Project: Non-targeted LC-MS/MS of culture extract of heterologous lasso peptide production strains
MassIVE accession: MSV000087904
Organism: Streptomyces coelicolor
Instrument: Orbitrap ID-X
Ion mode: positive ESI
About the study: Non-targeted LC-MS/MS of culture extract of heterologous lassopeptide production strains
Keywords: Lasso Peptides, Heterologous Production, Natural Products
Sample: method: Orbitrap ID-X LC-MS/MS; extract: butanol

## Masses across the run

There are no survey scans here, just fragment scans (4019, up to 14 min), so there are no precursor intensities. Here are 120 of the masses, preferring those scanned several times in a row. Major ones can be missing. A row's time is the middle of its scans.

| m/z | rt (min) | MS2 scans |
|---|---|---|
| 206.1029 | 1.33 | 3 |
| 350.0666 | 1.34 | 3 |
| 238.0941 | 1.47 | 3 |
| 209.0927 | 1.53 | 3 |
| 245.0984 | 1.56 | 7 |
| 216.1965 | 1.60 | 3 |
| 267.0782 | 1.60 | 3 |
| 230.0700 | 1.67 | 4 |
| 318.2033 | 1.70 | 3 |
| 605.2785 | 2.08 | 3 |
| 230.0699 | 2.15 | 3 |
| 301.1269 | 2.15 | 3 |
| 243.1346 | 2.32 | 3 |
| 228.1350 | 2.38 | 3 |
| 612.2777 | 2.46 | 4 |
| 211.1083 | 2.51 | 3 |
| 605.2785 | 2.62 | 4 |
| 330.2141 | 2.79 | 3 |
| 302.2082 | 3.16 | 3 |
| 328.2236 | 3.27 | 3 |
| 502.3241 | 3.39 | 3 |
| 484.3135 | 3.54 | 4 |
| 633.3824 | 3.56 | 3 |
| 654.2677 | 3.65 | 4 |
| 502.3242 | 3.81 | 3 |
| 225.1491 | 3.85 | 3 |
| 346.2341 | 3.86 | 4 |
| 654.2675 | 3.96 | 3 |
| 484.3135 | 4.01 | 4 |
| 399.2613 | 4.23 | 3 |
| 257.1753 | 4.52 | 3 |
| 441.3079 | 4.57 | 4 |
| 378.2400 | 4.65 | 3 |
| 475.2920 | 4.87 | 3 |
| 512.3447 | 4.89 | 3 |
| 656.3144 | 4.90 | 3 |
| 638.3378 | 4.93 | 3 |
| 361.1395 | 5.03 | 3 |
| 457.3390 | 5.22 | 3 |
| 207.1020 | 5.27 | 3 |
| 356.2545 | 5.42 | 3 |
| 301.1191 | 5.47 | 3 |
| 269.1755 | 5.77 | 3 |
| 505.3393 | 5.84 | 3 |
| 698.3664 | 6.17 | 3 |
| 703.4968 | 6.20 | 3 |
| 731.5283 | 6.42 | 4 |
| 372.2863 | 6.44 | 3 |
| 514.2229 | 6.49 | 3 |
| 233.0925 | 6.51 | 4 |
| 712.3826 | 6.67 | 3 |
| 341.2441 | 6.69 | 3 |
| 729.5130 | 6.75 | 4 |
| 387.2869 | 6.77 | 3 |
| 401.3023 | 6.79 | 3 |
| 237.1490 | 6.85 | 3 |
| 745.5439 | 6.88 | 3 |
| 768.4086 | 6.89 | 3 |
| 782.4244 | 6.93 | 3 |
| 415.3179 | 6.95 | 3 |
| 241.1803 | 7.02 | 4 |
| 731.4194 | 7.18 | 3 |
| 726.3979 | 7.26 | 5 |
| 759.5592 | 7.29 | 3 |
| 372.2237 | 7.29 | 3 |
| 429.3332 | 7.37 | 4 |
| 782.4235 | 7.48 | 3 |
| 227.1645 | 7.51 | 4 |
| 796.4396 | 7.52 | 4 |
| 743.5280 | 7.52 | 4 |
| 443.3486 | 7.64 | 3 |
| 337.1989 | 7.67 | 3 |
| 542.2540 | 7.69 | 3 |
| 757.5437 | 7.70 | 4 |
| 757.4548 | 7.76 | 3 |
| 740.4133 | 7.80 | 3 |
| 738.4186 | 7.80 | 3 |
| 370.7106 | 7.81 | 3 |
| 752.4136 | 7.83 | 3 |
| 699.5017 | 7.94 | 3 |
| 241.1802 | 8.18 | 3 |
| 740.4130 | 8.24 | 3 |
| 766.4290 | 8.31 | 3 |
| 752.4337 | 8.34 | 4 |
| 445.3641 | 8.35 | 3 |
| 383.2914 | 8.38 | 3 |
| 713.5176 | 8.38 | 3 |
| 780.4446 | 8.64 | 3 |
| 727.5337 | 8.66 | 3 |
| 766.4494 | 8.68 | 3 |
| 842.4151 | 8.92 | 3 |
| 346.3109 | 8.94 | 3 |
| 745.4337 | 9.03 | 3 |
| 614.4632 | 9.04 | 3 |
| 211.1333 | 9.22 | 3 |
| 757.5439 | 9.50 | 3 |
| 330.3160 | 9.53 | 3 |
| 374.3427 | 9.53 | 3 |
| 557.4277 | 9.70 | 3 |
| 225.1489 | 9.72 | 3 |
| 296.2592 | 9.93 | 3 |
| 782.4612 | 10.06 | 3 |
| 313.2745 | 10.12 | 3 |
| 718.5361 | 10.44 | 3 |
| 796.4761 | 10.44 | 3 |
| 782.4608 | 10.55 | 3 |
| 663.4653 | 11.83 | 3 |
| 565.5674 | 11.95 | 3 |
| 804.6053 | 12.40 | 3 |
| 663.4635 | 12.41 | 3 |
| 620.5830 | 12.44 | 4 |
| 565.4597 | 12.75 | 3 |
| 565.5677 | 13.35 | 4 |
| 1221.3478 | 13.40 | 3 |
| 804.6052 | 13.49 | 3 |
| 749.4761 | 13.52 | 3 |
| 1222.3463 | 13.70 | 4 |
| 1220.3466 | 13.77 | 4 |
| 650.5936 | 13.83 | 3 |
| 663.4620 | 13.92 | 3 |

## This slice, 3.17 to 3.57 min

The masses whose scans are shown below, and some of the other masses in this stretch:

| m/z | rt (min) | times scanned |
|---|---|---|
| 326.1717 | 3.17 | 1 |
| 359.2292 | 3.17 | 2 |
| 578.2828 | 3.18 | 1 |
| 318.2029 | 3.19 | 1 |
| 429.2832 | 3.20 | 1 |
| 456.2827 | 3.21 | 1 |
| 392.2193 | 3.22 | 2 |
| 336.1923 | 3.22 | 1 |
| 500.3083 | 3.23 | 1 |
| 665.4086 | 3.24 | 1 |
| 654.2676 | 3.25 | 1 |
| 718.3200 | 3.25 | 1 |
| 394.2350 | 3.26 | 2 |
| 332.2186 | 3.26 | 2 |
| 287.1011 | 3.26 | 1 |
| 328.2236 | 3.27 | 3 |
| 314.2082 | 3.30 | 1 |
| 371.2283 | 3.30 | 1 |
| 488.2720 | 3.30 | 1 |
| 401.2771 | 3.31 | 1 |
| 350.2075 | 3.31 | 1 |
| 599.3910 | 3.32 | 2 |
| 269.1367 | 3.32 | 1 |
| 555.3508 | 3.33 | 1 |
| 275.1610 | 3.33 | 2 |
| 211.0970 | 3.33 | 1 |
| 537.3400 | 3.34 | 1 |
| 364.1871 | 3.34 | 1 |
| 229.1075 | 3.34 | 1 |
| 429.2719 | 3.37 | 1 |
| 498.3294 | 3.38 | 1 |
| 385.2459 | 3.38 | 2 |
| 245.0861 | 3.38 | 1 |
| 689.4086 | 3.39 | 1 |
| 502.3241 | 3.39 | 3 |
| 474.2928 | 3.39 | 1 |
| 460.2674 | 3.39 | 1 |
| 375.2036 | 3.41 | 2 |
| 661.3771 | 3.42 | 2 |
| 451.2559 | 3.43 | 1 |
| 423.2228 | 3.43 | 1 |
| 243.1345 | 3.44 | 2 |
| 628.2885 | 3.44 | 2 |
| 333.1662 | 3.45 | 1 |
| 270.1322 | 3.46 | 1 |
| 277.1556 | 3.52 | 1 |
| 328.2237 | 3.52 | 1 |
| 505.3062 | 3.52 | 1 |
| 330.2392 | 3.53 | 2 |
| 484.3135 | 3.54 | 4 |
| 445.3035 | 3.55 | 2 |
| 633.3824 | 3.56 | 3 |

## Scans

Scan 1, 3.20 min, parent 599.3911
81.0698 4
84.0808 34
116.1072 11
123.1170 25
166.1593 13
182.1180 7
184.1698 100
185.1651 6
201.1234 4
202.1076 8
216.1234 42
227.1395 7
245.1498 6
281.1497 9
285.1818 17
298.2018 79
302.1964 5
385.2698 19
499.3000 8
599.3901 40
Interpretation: Tentative composition C31H55N2O9+.
Peak assignments: 599.3901 C31H55N2O9+ (precursor) | 499.3000 C25H43N2O8+ (loss of C6H12O) | 385.2698 C20H37N2O5+ | 302.1964 C15H28NO5+ | 298.2018 C16H28NO4+ | 285.1818 C14H25N2O4+ | 281.1497 C14H21N2O4+ | 245.1498 C11H21N2O4+ | 227.1395 C11H19N2O3+ | 216.1234 C10H18NO4+ | 202.1076 C9H16NO4+ | 201.1234 C9H17N2O3+ | 185.1651 C10H21N2O+ | 184.1698 C11H22NO+ | 182.1180 C10H16NO2+ | 166.1593 C11H20N+ | 123.1170 C9H15+ | 116.1072 C6H14NO+ | 84.0808 C5H10N+ | 81.0698 C6H9+

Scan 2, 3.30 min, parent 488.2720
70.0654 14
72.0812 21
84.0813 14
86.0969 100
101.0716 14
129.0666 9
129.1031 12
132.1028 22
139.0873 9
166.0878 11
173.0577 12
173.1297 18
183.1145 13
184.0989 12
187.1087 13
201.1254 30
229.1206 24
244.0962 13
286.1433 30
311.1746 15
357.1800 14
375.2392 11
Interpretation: C21H38N5O8+; most likely C21H37N5O8 as [M+H]+. No structure assigned. A better scan would help confirm this.
Peak assignments: 311.1746 C19H23N2O2+ | 244.0962 C14H14NO3+ | 229.1206 C13H15N3O+• | 201.1254 C12H15N3+• | 187.1087 C8H15N2O3+ | 184.0989 C12H12N2+• | 173.0577 C9H7N3O+• | 139.0873 C7H11N2O+ | 132.1028 C6H14NO2+ | 129.1031 C6H13N2O+ | 129.0666 C5H9N2O2+ | 101.0716 C4H9N2O+ | 86.0969 C5H12N+ | 84.0813 C5H10N+ | 72.0812 C4H10N+ | 70.0654 C4H8N+

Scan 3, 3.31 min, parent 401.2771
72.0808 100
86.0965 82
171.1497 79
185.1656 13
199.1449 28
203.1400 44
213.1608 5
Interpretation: C19H37N4O5+; most likely C19H36N4O5 as [M+H]+. No structure assigned.
Chance of each structure for C19H36N4O5 [M+H]+: CCC(C)C(NC(=O)C(NC(=O)C(N)C(C)C)C(C)C)C(=O)NC(C)C(=O)O (13%) | CCC(C)C(NC(=O)C(C)NC(=O)C(NC(=O)C(N)C(C)C)C(C)C)C(=O)O (in silico) (6%) | CC(C)CC(NC(=O)C(C)NC(=O)C(NC(=O)C(N)C(C)C)C(C)C)C(=O)O (in silico) (5%) | something else (76%)
Peak assignments: 213.1608 C11H21N2O2+ (loss of C8H16N2O3) | 203.1400 C9H19N2O3+ (loss of C10H18N2O2) | 199.1449 C10H19N2O2+ | 185.1656 C10H21N2O+ | 171.1497 C9H19N2O+ | 86.0965 C5H12N+ | 72.0808 C4H10N+

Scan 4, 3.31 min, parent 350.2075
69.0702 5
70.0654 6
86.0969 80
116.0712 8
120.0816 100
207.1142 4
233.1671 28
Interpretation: [M+H]+ of C18H27N3O4; a weak lead is Phe-Ile-Ala, CCC(C)C(NC(=O)C(N)Cc1ccccc1)C(=O)NC(C)C(=O)O or something close to it. Class: Polypeptides.
Chance of each structure for C18H27N3O4 [M+H]+: Phe-Ile-Ala, CCC(C)C(NC(=O)C(N)Cc1ccccc1)C(=O)NC(C)C(=O)O (6%) | Leu-Phe-Ala, CC(C)CC(N)C(=O)NC(Cc1ccccc1)C(=O)NC(C)C(=O)O (6%) | Ile-Phe-Ala, CCC(C)C(N)C(=O)NC(Cc1ccccc1)C(=O)NC(C)C(=O)O (4%) | Phe-Ala-Ile, CCC(C)C(NC(=O)C(C)NC(=O)C(N)Cc1ccccc1)C(=O)O (3%) | something else (81%)
Peak assignments: 120.0816 C8H10N+ | 116.0712 C5H10NO2+ | 86.0969 C5H12N+ | 70.0654 C4H8N+ | 69.0702 C5H9+

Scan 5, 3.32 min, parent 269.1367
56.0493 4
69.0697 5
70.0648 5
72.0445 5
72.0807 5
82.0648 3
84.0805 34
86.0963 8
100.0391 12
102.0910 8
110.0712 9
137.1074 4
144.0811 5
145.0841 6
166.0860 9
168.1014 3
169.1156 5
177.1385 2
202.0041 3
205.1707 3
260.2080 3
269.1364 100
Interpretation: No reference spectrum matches. Ranked ion formulas (unconfirmed): C10H17N6O3+, score 0.09. By mass alone: 144.0811 C10H10N+, 137.1074 C8H13N2+, 110.0712 C5H8N3+, 86.0963 C5H12N+, 84.0805 C5H10N+, 82.0648 C5H8N+, 72.0807 C4H10N+, 72.0445 C3H6NO+, 70.0648 C4H8N+, 69.0697 C5H9+, 56.0493 C3H6N+. Often a marker: 110.0712 (histidine immonium), 86.0963 (leucine or isoleucine immonium), 84.0805 (lysine or pipecolate immonium); isomers are possible.

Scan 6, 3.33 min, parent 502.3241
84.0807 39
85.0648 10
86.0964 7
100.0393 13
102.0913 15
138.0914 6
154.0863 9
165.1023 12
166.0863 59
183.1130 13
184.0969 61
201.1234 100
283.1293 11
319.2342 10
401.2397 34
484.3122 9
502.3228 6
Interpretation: [M+H]+ of C23H43N5O7; best candidate, uncertain: NCCCCCN(O)C(=O)CCC(=O)NCCCCCN(O)C(=O)CCC(=O)NCCCCC=O. Class: Fatty Acyls.
Chance of each structure for C23H43N5O7 [M+H]+: NCCCCCN(O)C(=O)CCC(=O)NCCCCCN(O)C(=O)CCC(=O)NCCCCC=O (69%) | something else (31%)
Peak assignments: 502.3228 C23H44N5O7+ (precursor) | 484.3122 C23H42N5O6+ (loss of H2O) | 401.2397 C18H33N4O6+ (loss of C5H11NO) | 319.2342 C14H31N4O4+ (loss of C9H13NO3) | 283.1293 C13H19N2O5+ | 201.1234 C9H17N2O3+ | 184.0969 C9H14NO3+ | 183.1130 C9H15N2O2+ | 166.0863 C9H12NO2+ | 165.1023 C9H13N2O+ | 154.0863 C8H12NO2+ | 138.0914 C8H12NO+ | 102.0913 C5H12NO+ | 100.0393 C4H6NO2+ | 86.0964 C5H12N+ | 85.0648 C5H9O+ | 84.0807 C5H10N+

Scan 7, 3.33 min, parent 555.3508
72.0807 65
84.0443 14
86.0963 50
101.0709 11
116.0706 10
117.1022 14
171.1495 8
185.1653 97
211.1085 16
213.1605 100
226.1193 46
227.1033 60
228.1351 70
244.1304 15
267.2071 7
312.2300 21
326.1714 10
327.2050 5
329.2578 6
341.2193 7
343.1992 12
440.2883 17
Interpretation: C26H47N6O7+; most likely C26H46N6O7 as [M+H]+. No structure assigned.
Peak assignments: 341.2193 C16H29N4O4+ | 326.1714 C15H24N3O5+ | 267.2071 C15H27N2O2+ | 228.1351 C10H18N3O3+ | 226.1193 C10H16N3O3+ | 213.1605 C11H21N2O2+ | 211.1085 C10H15N2O3+ | 185.1653 C10H21N2O+ | 171.1495 C9H19N2O+ | 117.1022 C5H13N2O+ | 116.0706 C5H10NO2+ | 101.0709 C4H9N2O+ | 86.0963 C5H12N+ | 84.0443 C4H6NO+ | 72.0807 C4H10N+

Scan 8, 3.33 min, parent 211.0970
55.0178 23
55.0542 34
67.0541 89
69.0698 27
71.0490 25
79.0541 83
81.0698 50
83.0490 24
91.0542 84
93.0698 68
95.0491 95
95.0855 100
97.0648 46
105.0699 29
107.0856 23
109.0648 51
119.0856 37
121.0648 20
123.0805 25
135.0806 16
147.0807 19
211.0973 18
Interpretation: The ion is C11H15O4+.
Peak assignments: 211.0973 C11H15O4+ (precursor) | 147.0807 C10H11O+ (loss of CH2O2 + H2O) | 135.0806 C9H11O+ (loss of C2H4O3) | 123.0805 C8H11O+ (loss of C3H4O3) | 121.0648 C8H9O+ (loss of C3H6O3) | 119.0856 C9H11+ (loss of C2H4O4) | 109.0648 C7H9O+ (loss of C4H6O3) | 107.0856 C8H11+ (loss of C3H4O4) | 105.0699 C8H9+ (loss of C3H6O4) | 97.0648 C6H9O+ (loss of C5H6O3) | 95.0855 C7H11+ (loss of C4H4O4) | 95.0491 C6H7O+ (loss of C5H8O3) | 93.0698 C7H9+ (loss of C4H6O4) | 91.0542 C7H7+ (loss of C4H8O4) | 83.0490 C5H7O+ (loss of C6H8O3) | 81.0698 C6H9+ (loss of C5H6O4) | 79.0541 C6H7+ (loss of C5H8O4) | 71.0490 C4H7O+ (loss of C7H8O3) | 69.0698 C5H9+ (loss of C6H6O4) | 67.0541 C5H7+ (loss of C6H8O4) | 55.0542 C4H7+ (loss of C7H8O4) | 55.0178 C3H3O+ (loss of C8H12O3)

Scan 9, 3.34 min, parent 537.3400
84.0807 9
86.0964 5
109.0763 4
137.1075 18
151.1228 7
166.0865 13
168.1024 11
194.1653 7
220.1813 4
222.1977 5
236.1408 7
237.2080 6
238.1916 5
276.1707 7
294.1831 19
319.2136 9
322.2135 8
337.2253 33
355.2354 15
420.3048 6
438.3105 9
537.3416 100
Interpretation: The ion is C26H45N6O6+. Another ion of the same compound would help confirm this.
Peak assignments: 537.3416 C26H45N6O6+ (precursor) | 337.2253 C19H31NO4+• | 322.2135 C17H28N3O3+ | 319.2136 C17H27N4O2+ | 276.1707 C15H22N3O2+ | 238.1916 C13H24N3O+ | 237.2080 C13H25N4+ | 236.1408 C14H20O3+• | 220.1813 C13H22N3+ | 194.1653 C11H20N3+ | 168.1024 C9H14NO2+ | 166.0865 C9H12NO2+ | 151.1228 C9H15N2+ | 137.1075 C8H13N2+ | 109.0763 C6H9N2+ | 86.0964 C5H12N+ | 84.0807 C5H10N+

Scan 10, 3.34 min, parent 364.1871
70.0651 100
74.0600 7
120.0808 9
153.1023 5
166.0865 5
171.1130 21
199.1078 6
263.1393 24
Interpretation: [M+H]+ of C18H25N3O5; probably Thr-Pro-Phe, CC(O)C(N)C(=O)N1CCCC1C(=O)NC(Cc1ccccc1)C(=O)O or a near isomer. Class: Polypeptides.
Peak assignments: 263.1393 C14H19N2O3+ (loss of C4H7NO2) | 199.1078 C9H15N2O3+ (loss of C9H11NO2) | 171.1130 C8H15N2O2+ (loss of C10H11NO3) | 166.0865 C9H12NO2+ (loss of C9H14N2O3) | 153.1023 C8H13N2O+ | 120.0808 C8H10N+ | 74.0600 C3H8NO+ | 70.0651 C4H8N+

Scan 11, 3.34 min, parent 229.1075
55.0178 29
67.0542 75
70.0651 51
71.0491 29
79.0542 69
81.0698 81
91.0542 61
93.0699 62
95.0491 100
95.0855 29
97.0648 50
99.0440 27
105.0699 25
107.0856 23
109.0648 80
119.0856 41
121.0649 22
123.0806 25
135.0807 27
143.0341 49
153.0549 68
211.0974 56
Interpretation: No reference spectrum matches. Formula: undetermined. Losses from the precursor: H2O to 211.0974, C5H8O4 to 97.0648, C6H10O5 to 67.0542. By mass alone: 153.0549 C8H9O3+, 143.0341 C6H7O4+, 135.0807 C9H11O+, 123.0806 C8H11O+, 121.0649 C8H9O+, 119.0856 C9H11+, 109.0648 C7H9O+, 107.0856 C8H11+, 105.0699 C8H9+, 99.0440 C5H7O2+, 97.0648 C6H9O+, 95.0855 C7H11+, 95.0491 C6H7O+, 93.0699 C7H9+, 91.0542 C7H7+, 81.0698 C6H9+, 79.0542 C6H7+, 71.0491 C4H7O+, 70.0651 C4H8N+, 67.0542 C5H7+, 55.0178 C3H3O+. Often a marker: 91.0542 (benzyl or tropylium), 70.0651 (proline immonium); isomers are possible.

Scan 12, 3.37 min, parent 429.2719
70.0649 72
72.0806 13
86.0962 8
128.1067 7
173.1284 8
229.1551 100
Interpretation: C20H37N4O6+; most likely C20H36N4O6 as [M+H]+. No structure assigned.
Chance of each structure for C20H36N4O6 [M+H]+: CCC(C)C(NC(=O)C1CCCN1C(=O)C(NC(=O)C(N)C(C)O)C(C)C)C(=O)O (in silico) (9%) | CC(C)CC(NC(=O)C1CCCN1C(=O)C(NC(=O)C(N)C(C)O)C(C)C)C(=O)O (in silico) (3%) | something else (88%)
Peak assignments: 229.1551 C11H21N2O3+ | 173.1284 C8H17N2O2+ | 128.1067 C7H14NO+ | 86.0962 C5H12N+ | 72.0806 C4H10N+ | 70.0649 C4H8N+

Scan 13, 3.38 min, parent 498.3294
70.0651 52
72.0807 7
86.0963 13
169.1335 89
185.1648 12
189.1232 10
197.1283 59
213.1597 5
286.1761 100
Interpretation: C24H44N5O6+; most likely C24H43N5O6 as [M+H]+. No structure assigned. Class: Polypeptides.
Peak assignments: 286.1761 C13H24N3O4+ | 213.1597 C11H21N2O2+ | 197.1283 C10H17N2O2+ | 189.1232 C8H17N2O3+ | 185.1648 C10H21N2O+ | 169.1335 C9H17N2O+ | 86.0963 C5H12N+ | 72.0807 C4H10N+ | 70.0651 C4H8N+

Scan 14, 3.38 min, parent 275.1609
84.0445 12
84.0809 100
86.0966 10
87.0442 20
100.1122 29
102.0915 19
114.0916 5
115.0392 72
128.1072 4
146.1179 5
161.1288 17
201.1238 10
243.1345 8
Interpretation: C12H23N2O5+; most likely C12H22N2O5 as [M+H]+. No structure assigned.
Chance of each structure for C12H22N2O5 [M+H]+: COC(=O)CCC(=O)N(O)CCCCCNC(C)=O (in silico) (8%) | COC(=O)CCC(=O)NCCCCCN(O)C(C)=O (in silico) (5%) | something else (87%)
Peak assignments: 243.1345 C11H19N2O4+ (loss of CH4O) | 201.1238 C9H17N2O3+ (loss of C3H6O2) | 161.1288 C7H17N2O2+ (loss of C5H6O3) | 146.1179 C7H16NO2+ (loss of C5H7NO3) | 128.1072 C7H14NO+ (loss of C5H9NO4) | 115.0392 C5H7O3+ (loss of C7H16N2O2) | 114.0916 C6H12NO+ (loss of C6H11NO4) | 102.0915 C5H12NO+ (loss of C7H11NO4) | 100.1122 C6H14N+ (loss of C6H9NO5) | 87.0442 C4H7O2+ (loss of C8H16N2O3) | 86.0966 C5H12N+ (loss of C7H11NO5) | 84.0809 C5H10N+ (loss of C7H13NO5) | 84.0445 C4H6NO+ (loss of C8H17NO4)

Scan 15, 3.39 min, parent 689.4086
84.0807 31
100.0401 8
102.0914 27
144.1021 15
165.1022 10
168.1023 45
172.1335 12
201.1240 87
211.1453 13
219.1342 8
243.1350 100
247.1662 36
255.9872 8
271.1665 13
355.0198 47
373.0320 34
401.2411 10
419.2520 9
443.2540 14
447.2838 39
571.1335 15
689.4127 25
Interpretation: C31H57N6O11+; most likely C31H56N6O11 as [M+H]+. No structure assigned. Class: Fatty Acyls.
Peak assignments: 689.4127 C31H57N6O11+ (precursor) | 219.1342 C9H19N2O4+ | 201.1240 C9H17N2O3+ | 172.1335 C9H18NO2+ | 168.1023 C9H14NO2+ | 165.1022 C9H13N2O+ | 144.1021 C7H14NO2+ | 102.0914 C5H12NO+ | 100.0401 C4H6NO2+ | 84.0807 C5H10N+

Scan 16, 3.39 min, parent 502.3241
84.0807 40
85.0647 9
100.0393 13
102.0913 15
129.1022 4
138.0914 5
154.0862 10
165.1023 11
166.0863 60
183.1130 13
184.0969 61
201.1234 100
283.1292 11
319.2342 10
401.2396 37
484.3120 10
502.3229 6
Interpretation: [M+H]+ of C23H43N5O7; best candidate, uncertain: NCCCCCN(O)C(=O)CCC(=O)NCCCCCN(O)C(=O)CCC(=O)NCCCCC=O. Class: Fatty Acyls.
Chance of each structure for C23H43N5O7 [M+H]+: NCCCCCN(O)C(=O)CCC(=O)NCCCCCN(O)C(=O)CCC(=O)NCCCCC=O (70%) | something else (30%)
Peak assignments: 502.3229 C23H44N5O7+ (precursor) | 484.3120 C23H42N5O6+ (loss of H2O) | 401.2396 C18H33N4O6+ (loss of C5H11NO) | 319.2342 C14H31N4O4+ (loss of C9H13NO3) | 283.1292 C13H19N2O5+ | 201.1234 C9H17N2O3+ | 184.0969 C9H14NO3+ | 183.1130 C9H15N2O2+ | 166.0863 C9H12NO2+ | 165.1023 C9H13N2O+ | 154.0862 C8H12NO2+ | 138.0914 C8H12NO+ | 129.1022 C6H13N2O+ | 102.0913 C5H12NO+ | 100.0393 C4H6NO2+ | 85.0647 C5H9O+ | 84.0807 C5H10N+

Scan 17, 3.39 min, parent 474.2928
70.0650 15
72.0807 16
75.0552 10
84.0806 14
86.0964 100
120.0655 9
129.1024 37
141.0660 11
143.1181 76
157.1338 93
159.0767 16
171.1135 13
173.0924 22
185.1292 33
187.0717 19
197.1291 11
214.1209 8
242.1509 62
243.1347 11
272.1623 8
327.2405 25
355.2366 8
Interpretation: Tentative composition C21H40N5O7+.
Peak assignments: 243.1347 C11H19N2O4+ | 242.1509 C11H20N3O3+ | 197.1291 C10H17N2O2+ | 187.0717 C7H11N2O4+ | 185.1292 C9H17N2O2+ | 173.0924 C7H13N2O3+ | 171.1135 C8H15N2O2+ | 159.0767 C6H11N2O3+ | 157.1338 C8H17N2O+ | 143.1181 C7H15N2O+ | 141.0660 C6H9N2O2+ | 129.1024 C6H13N2O+ | 120.0655 C4H10NO3+ | 86.0964 C5H12N+ | 84.0806 C5H10N+ | 75.0552 C2H7N2O+ | 72.0807 C4H10N+ | 70.0650 C4H8N+

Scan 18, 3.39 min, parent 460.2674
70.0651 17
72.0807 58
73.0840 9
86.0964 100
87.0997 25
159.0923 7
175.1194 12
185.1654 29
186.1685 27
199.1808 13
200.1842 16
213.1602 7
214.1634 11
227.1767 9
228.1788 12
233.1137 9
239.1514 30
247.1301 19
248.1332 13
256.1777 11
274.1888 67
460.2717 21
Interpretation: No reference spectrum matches. Formula: undetermined. By mass alone: 159.0923 C10H11N2+, 86.0964 C5H12N+, 72.0807 C4H10N+, 70.0651 C4H8N+. Often a marker: 86.0964 (leucine or isoleucine immonium), 70.0651 (proline immonium); isomers are possible.

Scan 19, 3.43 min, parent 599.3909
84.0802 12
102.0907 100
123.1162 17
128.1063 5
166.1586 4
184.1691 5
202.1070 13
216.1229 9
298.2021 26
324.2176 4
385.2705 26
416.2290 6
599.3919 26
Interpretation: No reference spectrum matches. Ranked ion formulas (unconfirmed): C31H55N2O9+, score 0.34. By mass alone: 84.0802 C5H10N+.

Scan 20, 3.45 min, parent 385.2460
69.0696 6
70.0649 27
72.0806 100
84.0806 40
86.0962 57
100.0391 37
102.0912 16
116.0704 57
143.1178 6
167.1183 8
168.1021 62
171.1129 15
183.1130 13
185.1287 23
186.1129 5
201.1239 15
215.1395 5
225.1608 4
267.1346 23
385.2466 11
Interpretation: C18H33N4O5+; most likely C18H32N4O5 as [M+H]+. No structure assigned.
Peak assignments: 385.2466 C18H33N4O5+ (precursor) | 267.1346 C13H19N2O4+ (loss of C5H14N2O) | 225.1608 C12H21N2O2+ (loss of C6H12N2O3) | 215.1395 C10H19N2O3+ (loss of C8H14N2O2) | 201.1239 C9H17N2O3+ (loss of C9H16N2O2) | 186.1129 C9H16NO3+ (loss of C9H17N3O2) | 185.1287 C9H17N2O2+ | 183.1130 C9H15N2O2+ | 171.1129 C8H15N2O2+ | 168.1021 C9H14NO2+ | 167.1183 C9H15N2O+ | 143.1178 C7H15N2O+ | 116.0704 C5H10NO2+ | 102.0912 C5H12NO+ | 100.0391 C4H6NO2+ | 86.0962 C5H12N+ | 84.0806 C5H10N+ | 72.0806 C4H10N+ | 70.0649 C4H8N+ | 69.0696 C5H9+

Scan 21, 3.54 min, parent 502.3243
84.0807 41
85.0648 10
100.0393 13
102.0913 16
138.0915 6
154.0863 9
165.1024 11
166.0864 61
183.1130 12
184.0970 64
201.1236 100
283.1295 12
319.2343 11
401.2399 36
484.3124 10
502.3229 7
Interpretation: [M+H]+ of C23H43N5O7; best candidate, uncertain: NCCCCCN(O)C(=O)CCC(=O)NCCCCCN(O)C(=O)CCC(=O)NCCCCC=O. Class: Fatty Acyls.
Chance of each structure for C23H43N5O7 [M+H]+: NCCCCCN(O)C(=O)CCC(=O)NCCCCCN(O)C(=O)CCC(=O)NCCCCC=O (69%) | something else (31%)
Peak assignments: 502.3229 C23H44N5O7+ (precursor) | 484.3124 C23H42N5O6+ (loss of H2O) | 401.2399 C18H33N4O6+ (loss of C5H11NO) | 319.2343 C14H31N4O4+ (loss of C9H13NO3) | 283.1295 C13H19N2O5+ | 201.1236 C9H17N2O3+ | 184.0970 C9H14NO3+ | 183.1130 C9H15N2O2+ | 166.0864 C9H12NO2+ | 165.1024 C9H13N2O+ | 154.0863 C8H12NO2+ | 138.0915 C8H12NO+ | 102.0913 C5H12NO+ | 100.0393 C4H6NO2+ | 85.0648 C5H9O+ | 84.0807 C5H10N+

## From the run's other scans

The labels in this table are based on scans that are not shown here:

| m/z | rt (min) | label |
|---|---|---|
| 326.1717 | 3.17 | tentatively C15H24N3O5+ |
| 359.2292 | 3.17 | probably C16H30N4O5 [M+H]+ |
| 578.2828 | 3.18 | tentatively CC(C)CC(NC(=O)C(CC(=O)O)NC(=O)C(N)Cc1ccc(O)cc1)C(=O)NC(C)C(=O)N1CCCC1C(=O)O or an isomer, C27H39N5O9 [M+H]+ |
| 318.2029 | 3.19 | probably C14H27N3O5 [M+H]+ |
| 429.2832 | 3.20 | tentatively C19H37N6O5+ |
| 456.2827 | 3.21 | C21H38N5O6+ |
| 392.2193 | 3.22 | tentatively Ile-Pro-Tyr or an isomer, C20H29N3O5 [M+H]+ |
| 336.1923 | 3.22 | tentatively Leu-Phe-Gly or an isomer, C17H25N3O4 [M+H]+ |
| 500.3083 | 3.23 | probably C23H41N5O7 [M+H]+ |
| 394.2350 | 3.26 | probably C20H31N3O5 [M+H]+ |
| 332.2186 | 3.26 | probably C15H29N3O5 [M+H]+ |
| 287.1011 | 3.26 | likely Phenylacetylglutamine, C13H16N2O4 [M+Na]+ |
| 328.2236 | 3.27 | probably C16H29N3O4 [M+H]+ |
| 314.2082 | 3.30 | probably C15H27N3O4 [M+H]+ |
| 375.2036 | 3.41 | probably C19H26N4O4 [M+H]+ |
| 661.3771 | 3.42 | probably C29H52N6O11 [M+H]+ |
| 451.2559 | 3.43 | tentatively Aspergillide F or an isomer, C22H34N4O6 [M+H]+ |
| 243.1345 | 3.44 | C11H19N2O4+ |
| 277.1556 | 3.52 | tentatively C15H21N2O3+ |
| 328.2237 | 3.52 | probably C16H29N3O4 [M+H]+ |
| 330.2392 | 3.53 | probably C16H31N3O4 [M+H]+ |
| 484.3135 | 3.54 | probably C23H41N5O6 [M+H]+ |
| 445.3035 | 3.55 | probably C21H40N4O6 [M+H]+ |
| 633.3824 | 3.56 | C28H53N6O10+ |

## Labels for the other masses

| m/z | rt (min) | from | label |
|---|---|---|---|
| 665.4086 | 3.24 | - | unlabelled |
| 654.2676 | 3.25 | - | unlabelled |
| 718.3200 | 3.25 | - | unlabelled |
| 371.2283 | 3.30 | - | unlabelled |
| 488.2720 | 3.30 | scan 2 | probably C21H37N5O8 [M+H]+ |
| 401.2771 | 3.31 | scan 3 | probably C19H36N4O5 [M+H]+ |
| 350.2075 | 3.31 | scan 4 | tentatively Phe-Ile-Ala or an isomer, C18H27N3O4 [M+H]+ |
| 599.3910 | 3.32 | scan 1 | tentatively C31H55N2O9+ |
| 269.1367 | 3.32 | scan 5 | unlabelled |
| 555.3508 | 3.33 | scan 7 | probably C26H46N6O7 [M+H]+ |
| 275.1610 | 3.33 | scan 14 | probably C12H22N2O5 [M+H]+ |
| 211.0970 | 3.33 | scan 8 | C11H15O4+ |
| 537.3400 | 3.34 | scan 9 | probably C26H45N6O6+ |
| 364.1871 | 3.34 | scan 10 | likely Thr-Pro-Phe or an isomer, C18H25N3O5 [M+H]+ |
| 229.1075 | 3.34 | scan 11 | unlabelled |
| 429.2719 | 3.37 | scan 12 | probably C20H36N4O6 [M+H]+ |
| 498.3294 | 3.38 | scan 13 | probably C24H43N5O6 [M+H]+ |
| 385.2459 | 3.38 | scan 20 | probably C18H32N4O5 [M+H]+ |
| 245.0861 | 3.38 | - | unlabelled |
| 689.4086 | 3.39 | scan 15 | probably C31H56N6O11 [M+H]+ |
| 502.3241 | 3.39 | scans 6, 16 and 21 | tentatively NCCCCCN(O)C(=O)CCC(=O)NCCCCCN(O)C(=O)CCC(=O)NCCCCC=O, C23H43N5O7 [M+H]+ |
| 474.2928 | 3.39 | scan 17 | tentatively C21H40N5O7+ |
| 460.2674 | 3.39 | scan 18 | unlabelled |
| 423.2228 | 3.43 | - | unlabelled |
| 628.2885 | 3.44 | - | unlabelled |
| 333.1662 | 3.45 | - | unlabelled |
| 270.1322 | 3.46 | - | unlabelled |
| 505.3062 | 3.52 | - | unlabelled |